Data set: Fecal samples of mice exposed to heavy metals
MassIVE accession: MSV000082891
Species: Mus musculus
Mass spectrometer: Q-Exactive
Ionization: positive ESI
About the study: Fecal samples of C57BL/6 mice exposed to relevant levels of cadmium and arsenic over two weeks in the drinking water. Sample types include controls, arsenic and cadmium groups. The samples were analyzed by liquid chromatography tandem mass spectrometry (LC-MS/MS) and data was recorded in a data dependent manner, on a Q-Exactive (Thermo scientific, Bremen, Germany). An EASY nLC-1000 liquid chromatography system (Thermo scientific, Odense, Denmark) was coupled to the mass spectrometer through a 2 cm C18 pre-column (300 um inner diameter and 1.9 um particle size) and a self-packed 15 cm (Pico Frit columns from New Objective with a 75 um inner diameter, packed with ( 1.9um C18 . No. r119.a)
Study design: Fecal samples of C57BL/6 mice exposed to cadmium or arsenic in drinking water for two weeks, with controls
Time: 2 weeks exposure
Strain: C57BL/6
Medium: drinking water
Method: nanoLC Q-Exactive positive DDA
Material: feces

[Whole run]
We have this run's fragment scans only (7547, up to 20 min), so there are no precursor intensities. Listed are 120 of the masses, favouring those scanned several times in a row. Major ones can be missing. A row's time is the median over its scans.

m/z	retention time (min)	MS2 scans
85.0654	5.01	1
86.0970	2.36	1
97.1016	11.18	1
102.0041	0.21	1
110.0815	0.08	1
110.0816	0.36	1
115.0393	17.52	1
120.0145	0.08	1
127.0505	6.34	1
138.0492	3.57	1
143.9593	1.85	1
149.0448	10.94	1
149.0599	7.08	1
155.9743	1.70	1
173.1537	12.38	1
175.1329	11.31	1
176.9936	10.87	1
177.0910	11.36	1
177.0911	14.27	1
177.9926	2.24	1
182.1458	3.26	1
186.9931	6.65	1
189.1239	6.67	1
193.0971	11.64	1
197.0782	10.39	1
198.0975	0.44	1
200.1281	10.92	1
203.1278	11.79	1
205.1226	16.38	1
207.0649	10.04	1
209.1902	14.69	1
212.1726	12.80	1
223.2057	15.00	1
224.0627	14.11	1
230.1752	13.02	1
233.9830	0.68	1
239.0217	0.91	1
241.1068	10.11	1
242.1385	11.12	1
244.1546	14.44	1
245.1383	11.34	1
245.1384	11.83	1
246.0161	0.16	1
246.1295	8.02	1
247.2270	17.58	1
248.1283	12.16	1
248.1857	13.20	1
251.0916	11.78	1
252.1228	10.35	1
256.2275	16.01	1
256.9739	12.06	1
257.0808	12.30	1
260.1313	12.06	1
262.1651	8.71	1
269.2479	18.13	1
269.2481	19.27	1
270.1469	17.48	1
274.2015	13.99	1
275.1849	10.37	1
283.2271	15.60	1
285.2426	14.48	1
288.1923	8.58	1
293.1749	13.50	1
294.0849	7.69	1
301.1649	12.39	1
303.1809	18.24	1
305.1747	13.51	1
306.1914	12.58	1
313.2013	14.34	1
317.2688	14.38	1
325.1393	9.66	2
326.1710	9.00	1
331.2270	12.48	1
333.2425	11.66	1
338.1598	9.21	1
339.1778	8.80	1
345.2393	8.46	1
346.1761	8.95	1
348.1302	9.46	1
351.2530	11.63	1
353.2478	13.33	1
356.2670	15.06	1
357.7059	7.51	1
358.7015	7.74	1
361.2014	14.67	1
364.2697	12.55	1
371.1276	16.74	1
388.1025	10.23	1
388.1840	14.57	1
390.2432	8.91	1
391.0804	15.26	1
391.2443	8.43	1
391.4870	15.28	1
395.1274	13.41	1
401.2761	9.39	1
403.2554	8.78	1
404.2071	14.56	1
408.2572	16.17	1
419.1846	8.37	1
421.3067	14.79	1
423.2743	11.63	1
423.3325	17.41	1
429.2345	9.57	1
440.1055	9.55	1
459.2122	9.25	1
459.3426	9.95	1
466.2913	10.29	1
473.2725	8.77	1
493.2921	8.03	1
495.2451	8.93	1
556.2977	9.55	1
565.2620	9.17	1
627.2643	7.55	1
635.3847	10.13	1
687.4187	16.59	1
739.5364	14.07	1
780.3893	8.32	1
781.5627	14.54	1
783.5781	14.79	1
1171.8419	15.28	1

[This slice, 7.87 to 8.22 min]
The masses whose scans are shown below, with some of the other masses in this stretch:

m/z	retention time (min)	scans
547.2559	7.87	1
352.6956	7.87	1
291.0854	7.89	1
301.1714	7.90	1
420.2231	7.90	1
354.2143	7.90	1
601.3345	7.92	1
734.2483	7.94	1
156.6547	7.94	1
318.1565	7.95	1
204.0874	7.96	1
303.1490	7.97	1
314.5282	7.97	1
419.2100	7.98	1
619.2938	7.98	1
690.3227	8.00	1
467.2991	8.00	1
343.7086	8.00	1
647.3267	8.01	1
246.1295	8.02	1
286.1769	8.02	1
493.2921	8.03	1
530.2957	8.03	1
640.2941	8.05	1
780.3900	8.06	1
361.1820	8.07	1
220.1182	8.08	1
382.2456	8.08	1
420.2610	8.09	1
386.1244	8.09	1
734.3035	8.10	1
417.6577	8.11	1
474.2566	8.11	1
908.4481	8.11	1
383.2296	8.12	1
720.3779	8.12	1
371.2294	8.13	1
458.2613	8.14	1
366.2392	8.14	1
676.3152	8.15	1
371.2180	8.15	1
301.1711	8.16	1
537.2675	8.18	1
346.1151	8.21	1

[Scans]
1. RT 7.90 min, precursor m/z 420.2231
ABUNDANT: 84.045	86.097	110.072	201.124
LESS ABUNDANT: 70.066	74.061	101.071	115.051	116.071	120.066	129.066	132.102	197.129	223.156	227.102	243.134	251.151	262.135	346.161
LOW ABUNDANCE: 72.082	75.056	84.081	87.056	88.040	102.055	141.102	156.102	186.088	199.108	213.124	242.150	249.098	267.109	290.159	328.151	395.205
By mass alone: 129.066 C5H9N2O2+, 120.066 C4H10NO3+, 116.071 C5H10NO2+, 115.051 C4H7N2O2+, 110.072 C5H8N3+, 102.055 C4H8NO2+, 101.071 C4H9N2O+, 88.040 C3H6NO2+, 87.056 C3H7N2O+, 86.097 C5H12N+, 84.081 C5H10N+, 84.045 C4H6NO+, 75.056 C2H7N2O+, 74.061 C3H8NO+, 72.082 C4H10N+, 70.066 C4H8N+. Commonly read as 110.072 (histidine immonium), 86.097 (leucine or isoleucine immonium), 84.045 (glutamate or glutamine fragment), though other structures fit. Formula: undetermined. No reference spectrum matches.

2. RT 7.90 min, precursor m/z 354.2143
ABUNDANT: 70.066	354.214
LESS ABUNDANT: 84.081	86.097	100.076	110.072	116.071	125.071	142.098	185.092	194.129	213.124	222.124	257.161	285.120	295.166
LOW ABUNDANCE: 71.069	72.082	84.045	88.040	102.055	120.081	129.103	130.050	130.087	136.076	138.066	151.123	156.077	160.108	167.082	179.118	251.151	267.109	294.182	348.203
Likely formula C16H27N5O4 ([M+H]+, ion C16H28N5O4+). Confidence 0.99.
Assigned peaks:
  354.214 C16H28N5O4+ precursor
  295.166 C15H23N2O4+
  294.182 C15H24N3O3+
  267.109 C11H15N4O4+
  257.161 C11H21N4O3+
  251.151 C12H19N4O2+
  222.124 C11H16N3O2+
  213.124 C10H17N2O3+
  194.129 C10H16N3O+
  185.092 C8H13N2O3+
  179.118 C10H15N2O+
  167.082 C8H11N2O2+
  160.108 C6H14N3O2+
  156.077 C6H10N3O2+
  151.123 C9H15N2+
  142.098 C6H12N3O+
  138.066 C6H8N3O+
  136.076 C8H10NO+
  130.087 C6H12NO2+
  129.103 C6H13N2O+
  125.071 C6H9N2O+
  120.081 C8H10N+
  116.071 C5H10NO2+
  110.072 C5H8N3+
  102.055 C4H8NO2+
  100.076 C5H10NO+
  88.040 C3H6NO2+
  86.097 C5H12N+
  84.081 C5H10N+
  84.045 C4H6NO+
  72.082 C4H10N+
  70.066 C4H8N+

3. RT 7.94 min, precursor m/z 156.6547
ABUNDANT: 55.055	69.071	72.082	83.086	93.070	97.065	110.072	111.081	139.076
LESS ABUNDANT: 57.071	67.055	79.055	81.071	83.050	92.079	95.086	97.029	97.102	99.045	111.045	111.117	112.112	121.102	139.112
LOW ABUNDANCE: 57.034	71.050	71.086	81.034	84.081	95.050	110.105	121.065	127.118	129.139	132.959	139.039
Formula: undetermined. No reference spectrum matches.

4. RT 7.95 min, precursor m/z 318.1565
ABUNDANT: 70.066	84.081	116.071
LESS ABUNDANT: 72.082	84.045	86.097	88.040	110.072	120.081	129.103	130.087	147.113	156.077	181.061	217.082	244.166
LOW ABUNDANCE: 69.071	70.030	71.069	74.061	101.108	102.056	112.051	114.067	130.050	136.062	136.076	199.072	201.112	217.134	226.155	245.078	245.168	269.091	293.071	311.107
By mass alone: 156.077 C6H10N3O2+, 147.113 C6H15N2O2+, 136.062 C5H6N5+, 130.087 C6H12NO2+, 129.103 C6H13N2O+, 120.081 C8H10N+, 116.071 C5H10NO2+, 110.072 C5H8N3+, 102.056 C4H8NO2+, 88.040 C3H6NO2+, 86.097 C5H12N+, 84.081 C5H10N+, 84.045 C4H6NO+, 72.082 C4H10N+, 70.066 C4H8N+. Commonly read as 120.081 (phenylalanine immonium), 110.072 (histidine immonium), 86.097 (leucine or isoleucine immonium), though other structures fit. Candidate ion formulas, none certain: C15H20N5O3+ 0.48. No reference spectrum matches.

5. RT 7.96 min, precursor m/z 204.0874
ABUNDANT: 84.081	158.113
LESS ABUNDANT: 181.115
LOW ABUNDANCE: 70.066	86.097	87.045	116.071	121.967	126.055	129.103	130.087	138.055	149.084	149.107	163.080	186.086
Tentative composition C8H14NO5+. A better scan would help confirm this. Much of the strong signal is not assigned to this ion.

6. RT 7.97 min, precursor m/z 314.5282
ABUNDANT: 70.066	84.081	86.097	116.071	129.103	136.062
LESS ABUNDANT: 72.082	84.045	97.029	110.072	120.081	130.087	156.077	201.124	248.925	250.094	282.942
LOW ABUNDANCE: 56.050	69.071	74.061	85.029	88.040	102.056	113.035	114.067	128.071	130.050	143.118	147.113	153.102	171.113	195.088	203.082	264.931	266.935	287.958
By mass alone: 114.067 C4H8N3O+, 110.072 C5H8N3+, 102.056 C4H8NO2+, 97.029 C5H5O2+, 88.040 C3H6NO2+, 86.097 C5H12N+, 85.029 C4H5O2+, 84.081 C5H10N+, 84.045 C4H6NO+, 72.082 C4H10N+, 70.066 C4H8N+. Commonly read as 110.072 (histidine immonium), 86.097 (leucine or isoleucine immonium), 84.081 (lysine or pipecolate immonium), though other structures fit. Formula: undetermined. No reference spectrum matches.

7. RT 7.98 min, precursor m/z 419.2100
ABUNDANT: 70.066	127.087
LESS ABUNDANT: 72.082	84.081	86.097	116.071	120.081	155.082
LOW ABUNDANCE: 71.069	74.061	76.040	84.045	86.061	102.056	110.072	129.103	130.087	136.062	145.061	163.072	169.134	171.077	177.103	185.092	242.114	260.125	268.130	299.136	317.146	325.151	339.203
By mass alone: 171.077 C7H11N2O3+, 145.061 C5H9N2O3+, 127.087 C6H11N2O+, 120.081 C8H10N+, 116.071 C5H10NO2+, 110.072 C5H8N3+, 86.097 C5H12N+, 84.081 C5H10N+, 84.045 C4H6NO+, 72.082 C4H10N+, 70.066 C4H8N+. Commonly read as 70.066 (proline immonium), though other structures fit. Formula: undetermined. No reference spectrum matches.

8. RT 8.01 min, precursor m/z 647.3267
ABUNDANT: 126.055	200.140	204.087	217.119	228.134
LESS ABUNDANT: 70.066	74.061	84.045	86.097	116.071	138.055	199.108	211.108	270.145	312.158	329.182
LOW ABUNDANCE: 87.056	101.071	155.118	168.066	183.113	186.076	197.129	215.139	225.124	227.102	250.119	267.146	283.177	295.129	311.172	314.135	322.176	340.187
The ion is C27H47N6O12+. Confidence 1.00. Class: Carboxylic acids and derivatives.
Assigned peaks:
  340.187 C16H26N3O5+
  312.158 C14H22N3O5+
  295.129 C14H19N2O5+
  270.145 C12H20N3O4+
  228.134 C10H18N3O3+
  225.124 C11H17N2O3+
  217.119 C9H17N2O4+
  215.139 C10H19N2O3+
  211.108 C10H15N2O3+
  204.087 C8H14NO5+
  200.140 C9H18N3O2+
  199.108 C9H15N2O3+
  197.129 C10H17N2O2+
  186.076 C8H12NO4+
  183.113 C9H15N2O2+
  168.066 C8H10NO3+
  138.055 C7H8NO2+
  126.055 C6H8NO2+
  116.071 C5H10NO2+
  101.071 C4H9N2O+
  86.097 C5H12N+
  84.045 C4H6NO+
  74.061 C3H8NO+
  70.066 C4H8N+

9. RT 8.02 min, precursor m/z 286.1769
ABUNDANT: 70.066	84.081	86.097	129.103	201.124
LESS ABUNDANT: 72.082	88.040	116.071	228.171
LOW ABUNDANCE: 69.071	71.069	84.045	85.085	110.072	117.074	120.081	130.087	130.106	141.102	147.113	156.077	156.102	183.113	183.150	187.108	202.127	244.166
Likely formula C13H23N3O4 ([M+H]+, ion C13H24N3O4+). Confidence 0.97.
Assigned peaks:
  244.166 C11H22N3O3+
  228.171 C11H22N3O2+
  201.124 C9H17N2O3+
  187.108 C8H15N2O3+
  183.150 C10H19N2O+
  183.113 C9H15N2O2+
  156.102 C8H14NO2+
  156.077 C6H10N3O2+
  141.102 C7H13N2O+
  130.087 C6H12NO2+
  129.103 C6H13N2O+
  116.071 C5H10NO2+
  110.072 C5H8N3+
  88.040 C3H6NO2+
  86.097 C5H12N+
  84.081 C5H10N+
  84.045 C4H6NO+
  72.082 C4H10N+
  70.066 C4H8N+
  69.071 C5H9+

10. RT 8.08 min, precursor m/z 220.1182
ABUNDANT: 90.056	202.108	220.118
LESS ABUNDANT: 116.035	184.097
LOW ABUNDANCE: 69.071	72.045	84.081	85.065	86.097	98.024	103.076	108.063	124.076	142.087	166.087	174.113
Neutral formula C9H17NO5 ([M+H]+); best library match pantothenic acid, SMILES CC(C)(CO)C(O)C(=O)NCCC(=O)O. No standard was run, so an isomer is possible.
Assigned peaks:
  220.118 C9H18NO5+ precursor
  202.108 C9H16NO4+
  184.097 C9H14NO3+
  174.113 C8H16NO3+
  166.087 C9H12NO2+
  142.087 C7H12NO2+
  124.076 C7H10NO+
  116.035 C4H6NO3+ (piece *C(=O)NCCC(=O)O)
  103.076 C5H11O2+ (piece *C(O)C(C)(C)CO)
  98.024 C4H4NO2+
  90.056 C3H8NO2+
  86.097 C5H12N+
  85.065 C5H9O+
  72.045 C3H6NO+
  69.071 C5H9+

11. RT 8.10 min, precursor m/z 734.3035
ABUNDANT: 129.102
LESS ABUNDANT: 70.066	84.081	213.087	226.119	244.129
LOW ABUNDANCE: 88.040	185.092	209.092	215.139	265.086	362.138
The ion is C29H48N7O13S+. Confidence 0.95.
Assigned peaks:
  244.129 C10H18N3O4+
  226.119 C10H16N3O3+
  215.139 C10H19N2O3+
  213.087 C9H13N2O4+
  209.092 C10H13N2O3+
  185.092 C8H13N2O3+
  129.102 C6H13N2O+
  84.081 C5H10N+
  70.066 C4H8N+

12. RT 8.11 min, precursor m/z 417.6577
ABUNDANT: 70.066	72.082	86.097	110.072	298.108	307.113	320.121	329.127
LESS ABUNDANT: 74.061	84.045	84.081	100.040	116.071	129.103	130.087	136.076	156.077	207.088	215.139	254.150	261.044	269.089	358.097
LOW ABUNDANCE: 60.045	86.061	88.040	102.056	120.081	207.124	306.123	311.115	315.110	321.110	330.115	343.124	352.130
By mass alone: 156.077 C6H10N3O2+, 130.087 C6H12NO2+, 129.103 C6H13N2O+, 120.081 C8H10N+, 116.071 C5H10NO2+, 110.072 C5H8N3+, 102.056 C4H8NO2+, 100.040 C4H6NO2+, 88.040 C3H6NO2+, 86.097 C5H12N+, 86.061 C4H8NO+, 84.081 C5H10N+, 84.045 C4H6NO+, 74.061 C3H8NO+, 72.082 C4H10N+, 70.066 C4H8N+, 60.045 C2H6NO+. Commonly read as 110.072 (histidine immonium), 86.097 (leucine or isoleucine immonium), 84.081 (lysine or pipecolate immonium), though other structures fit. Formula: undetermined. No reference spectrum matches.

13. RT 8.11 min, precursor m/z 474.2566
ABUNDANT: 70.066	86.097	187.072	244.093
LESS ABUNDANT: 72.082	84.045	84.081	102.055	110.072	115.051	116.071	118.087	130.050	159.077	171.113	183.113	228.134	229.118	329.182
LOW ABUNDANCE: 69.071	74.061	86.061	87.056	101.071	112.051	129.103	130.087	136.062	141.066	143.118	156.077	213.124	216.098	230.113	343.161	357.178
Likely formula C20H35N5O8 ([M+H]+, ion C20H36N5O8+). Confidence 0.99.
Assigned peaks:
  357.178 C15H25N4O6+
  343.161 C14H23N4O6+
  329.182 C14H25N4O5+
  244.093 C9H14N3O5+
  230.113 C9H16N3O4+
  229.118 C10H17N2O4+
  228.134 C10H18N3O3+
  216.098 C8H14N3O4+
  213.124 C10H17N2O3+
  187.072 C7H11N2O4+
  183.113 C9H15N2O2+
  171.113 C8H15N2O2+
  159.077 C6H11N2O3+
  156.077 C6H10N3O2+
  143.118 C7H15N2O+
  141.066 C6H9N2O2+
  130.087 C6H12NO2+
  130.050 C5H8NO3+
  129.103 C6H13N2O+
  118.087 C5H12NO2+
  116.071 C5H10NO2+
  115.051 C4H7N2O2+
  112.051 C4H6N3O+
  110.072 C5H8N3+
  102.055 C4H8NO2+
  101.071 C4H9N2O+
  87.056 C3H7N2O+
  86.097 C5H12N+
  86.061 C4H8NO+
  84.081 C5H10N+
  84.045 C4H6NO+
  74.061 C3H8NO+
  72.082 C4H10N+
  70.066 C4H8N+
  69.071 C5H9+

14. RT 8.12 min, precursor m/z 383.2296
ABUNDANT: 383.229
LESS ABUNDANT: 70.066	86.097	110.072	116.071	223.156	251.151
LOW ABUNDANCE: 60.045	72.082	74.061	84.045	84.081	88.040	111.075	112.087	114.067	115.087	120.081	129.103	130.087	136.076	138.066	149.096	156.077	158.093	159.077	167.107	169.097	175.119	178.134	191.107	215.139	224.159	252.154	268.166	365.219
Tentative composition C18H31N4O5+. Confidence 0.68.
Assigned peaks:
  383.229 C18H31N4O5+ precursor
  365.219 C18H29N4O4+
  268.166 C13H22N3O3+
  251.151 C12H19N4O2+
  215.139 C10H19N2O3+
  191.107 C12H15O2+
  178.134 C10H16N3+
  175.119 C6H15N4O2+
  169.097 C8H13N2O2+
  167.107 C10H15O2+
  159.077 C6H11N2O3+
  158.093 C6H12N3O2+
  156.077 C6H10N3O2+
  149.096 C10H13O+
  138.066 C6H8N3O+
  136.076 C8H10NO+
  130.087 C6H12NO2+
  129.103 C6H13N2O+
  120.081 C8H10N+
  116.071 C5H10NO2+
  115.087 C5H11N2O+
  114.067 C4H8N3O+
  112.087 C5H10N3+
  110.072 C5H8N3+
  88.040 C3H6NO2+
  86.097 C5H12N+
  84.081 C5H10N+
  84.045 C4H6NO+
  74.061 C3H8NO+
  72.082 C4H10N+
  70.066 C4H8N+
  60.045 C2H6NO+

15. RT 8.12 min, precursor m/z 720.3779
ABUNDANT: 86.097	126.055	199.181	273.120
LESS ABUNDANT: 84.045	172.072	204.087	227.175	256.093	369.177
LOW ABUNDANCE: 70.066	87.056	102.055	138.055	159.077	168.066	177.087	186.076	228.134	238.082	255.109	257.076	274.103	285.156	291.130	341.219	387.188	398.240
Likely formula C30H53N7O13 ([M+H]+, ion C30H54N7O13+). Confidence 0.93. Class: Polypeptides.
Assigned peaks:
  291.130 C10H19N4O6+
  256.093 C10H14N3O5+
  228.134 C10H18N3O3+
  227.175 C12H23N2O2+
  204.087 C8H14NO5+
  199.181 C11H23N2O+
  186.076 C8H12NO4+
  177.087 C6H13N2O4+
  172.072 C6H10N3O3+
  168.066 C8H10NO3+
  159.077 C6H11N2O3+
  138.055 C7H8NO2+
  126.055 C6H8NO2+
  102.055 C4H8NO2+
  87.056 C3H7N2O+
  86.097 C5H12N+
  84.045 C4H6NO+

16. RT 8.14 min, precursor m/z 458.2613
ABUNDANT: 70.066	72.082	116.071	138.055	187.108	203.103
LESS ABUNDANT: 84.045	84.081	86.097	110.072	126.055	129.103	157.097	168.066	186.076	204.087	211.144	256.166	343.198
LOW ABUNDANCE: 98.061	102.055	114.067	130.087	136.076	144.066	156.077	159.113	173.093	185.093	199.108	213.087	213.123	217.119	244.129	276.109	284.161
Likely formula C20H35N5O7 ([M+H]+, ion C20H36N5O7+). Confidence 0.73.
Assigned peaks:
  343.198 C15H27N4O5+
  284.161 C13H22N3O4+
  276.109 C11H18NO7+
  256.166 C12H22N3O3+
  244.129 C10H18N3O4+
  217.119 C9H17N2O4+
  213.123 C10H17N2O3+
  213.087 C9H13N2O4+
  211.144 C11H19N2O2+
  204.087 C8H14NO5+
  203.103 C8H15N2O4+
  199.108 C9H15N2O3+
  187.108 C8H15N2O3+
  186.076 C8H12NO4+
  185.093 C8H13N2O3+
  173.093 C7H13N2O3+
  168.066 C8H10NO3+
  159.113 C7H15N2O2+
  157.097 C7H13N2O2+
  156.077 C6H10N3O2+
  144.066 C6H10NO3+
  138.055 C7H8NO2+
  136.076 C8H10NO+
  130.087 C6H12NO2+
  129.103 C6H13N2O+
  126.055 C6H8NO2+
  116.071 C5H10NO2+
  114.067 C4H8N3O+
  110.072 C5H8N3+
  102.055 C4H8NO2+
  98.061 C5H8NO+
  86.097 C5H12N+
  84.081 C5H10N+
  84.045 C4H6NO+
  72.082 C4H10N+
  70.066 C4H8N+

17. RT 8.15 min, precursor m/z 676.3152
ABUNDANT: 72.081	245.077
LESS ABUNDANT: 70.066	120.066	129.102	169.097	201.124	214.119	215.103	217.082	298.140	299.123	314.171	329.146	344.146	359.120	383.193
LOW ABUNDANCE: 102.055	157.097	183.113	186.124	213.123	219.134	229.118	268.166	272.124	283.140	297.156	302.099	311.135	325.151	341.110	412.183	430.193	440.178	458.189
Likely formula C27H45N7O13 ([M+H]+, ion C27H46N7O13+). Confidence 0.98.
Assigned peaks:
  272.124 C11H18N3O5+
  268.166 C13H22N3O3+
  229.118 C10H17N2O4+
  219.134 C9H19N2O4+
  217.082 C8H13N2O5+
  215.103 C9H15N2O4+
  214.119 C9H16N3O3+
  213.123 C10H17N2O3+
  201.124 C9H17N2O3+
  186.124 C8H16N3O2+
  183.113 C9H15N2O2+
  169.097 C8H13N2O2+
  157.097 C7H13N2O2+
  129.102 C6H13N2O+
  120.066 C4H10NO3+
  102.055 C4H8NO2+
  72.081 C4H10N+
  70.066 C4H8N+

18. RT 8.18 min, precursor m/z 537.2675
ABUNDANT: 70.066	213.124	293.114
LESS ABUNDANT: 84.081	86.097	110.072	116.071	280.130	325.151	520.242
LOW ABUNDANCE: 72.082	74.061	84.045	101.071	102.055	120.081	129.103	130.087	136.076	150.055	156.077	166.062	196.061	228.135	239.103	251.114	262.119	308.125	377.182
Tentative composition C24H37N6O8+. Another ion of the same compound would help confirm this. Confidence 0.68.
Assigned peaks:
  520.242 C24H34N5O8+
  377.182 C18H25N4O5+
  325.151 C14H21N4O5+
  308.125 C14H18N3O5+
  293.114 C14H17N2O5+
  280.130 C13H18N3O4+
  262.119 C13H16N3O3+
  239.103 C11H15N2O4+
  228.135 C10H18N3O3+
  213.124 C10H17N2O3+
  136.076 C8H10NO+
  130.087 C6H12NO2+
  129.103 C6H13N2O+
  120.081 C8H10N+
  116.071 C5H10NO2+
  110.072 C5H8N3+
  86.097 C5H12N+
  84.081 C5H10N+
  84.045 C4H6NO+
  72.082 C4H10N+
  70.066 C4H8N+

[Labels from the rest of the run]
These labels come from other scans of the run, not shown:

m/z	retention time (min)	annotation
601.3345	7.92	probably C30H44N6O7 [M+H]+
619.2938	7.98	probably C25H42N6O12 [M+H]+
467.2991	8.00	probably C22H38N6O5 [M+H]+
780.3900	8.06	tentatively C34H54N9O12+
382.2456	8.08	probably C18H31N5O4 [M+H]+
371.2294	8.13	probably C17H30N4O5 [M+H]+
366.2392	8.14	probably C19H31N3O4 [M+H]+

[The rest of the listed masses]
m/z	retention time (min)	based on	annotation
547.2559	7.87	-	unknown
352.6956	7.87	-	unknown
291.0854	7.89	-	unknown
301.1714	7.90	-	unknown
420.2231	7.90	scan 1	unknown
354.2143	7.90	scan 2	probably C16H27N5O4 [M+H]+
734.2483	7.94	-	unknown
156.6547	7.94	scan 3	unknown
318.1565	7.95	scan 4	unknown
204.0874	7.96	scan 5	tentatively C8H14NO5+ (the spectrum may be mixed)
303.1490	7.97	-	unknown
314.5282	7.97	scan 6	unknown
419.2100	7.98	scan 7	unknown
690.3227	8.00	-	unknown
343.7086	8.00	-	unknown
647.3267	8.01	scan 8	C27H47N6O12+
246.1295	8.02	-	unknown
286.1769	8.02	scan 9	probably C13H23N3O4 [M+H]+
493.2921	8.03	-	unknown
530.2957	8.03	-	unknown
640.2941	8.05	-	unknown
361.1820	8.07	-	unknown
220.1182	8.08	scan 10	putatively pantothenic acid, C9H17NO5 [M+H]+
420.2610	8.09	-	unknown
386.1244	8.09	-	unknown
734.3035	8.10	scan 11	C29H48N7O13S+
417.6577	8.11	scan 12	unknown
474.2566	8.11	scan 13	probably C20H35N5O8 [M+H]+
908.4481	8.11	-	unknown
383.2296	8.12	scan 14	tentatively C18H31N4O5+
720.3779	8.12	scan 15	probably C30H53N7O13 [M+H]+
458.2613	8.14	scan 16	probably C20H35N5O7 [M+H]+
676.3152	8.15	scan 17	probably C27H45N7O13 [M+H]+
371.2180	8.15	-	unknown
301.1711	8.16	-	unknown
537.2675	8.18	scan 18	tentatively C24H37N6O8+
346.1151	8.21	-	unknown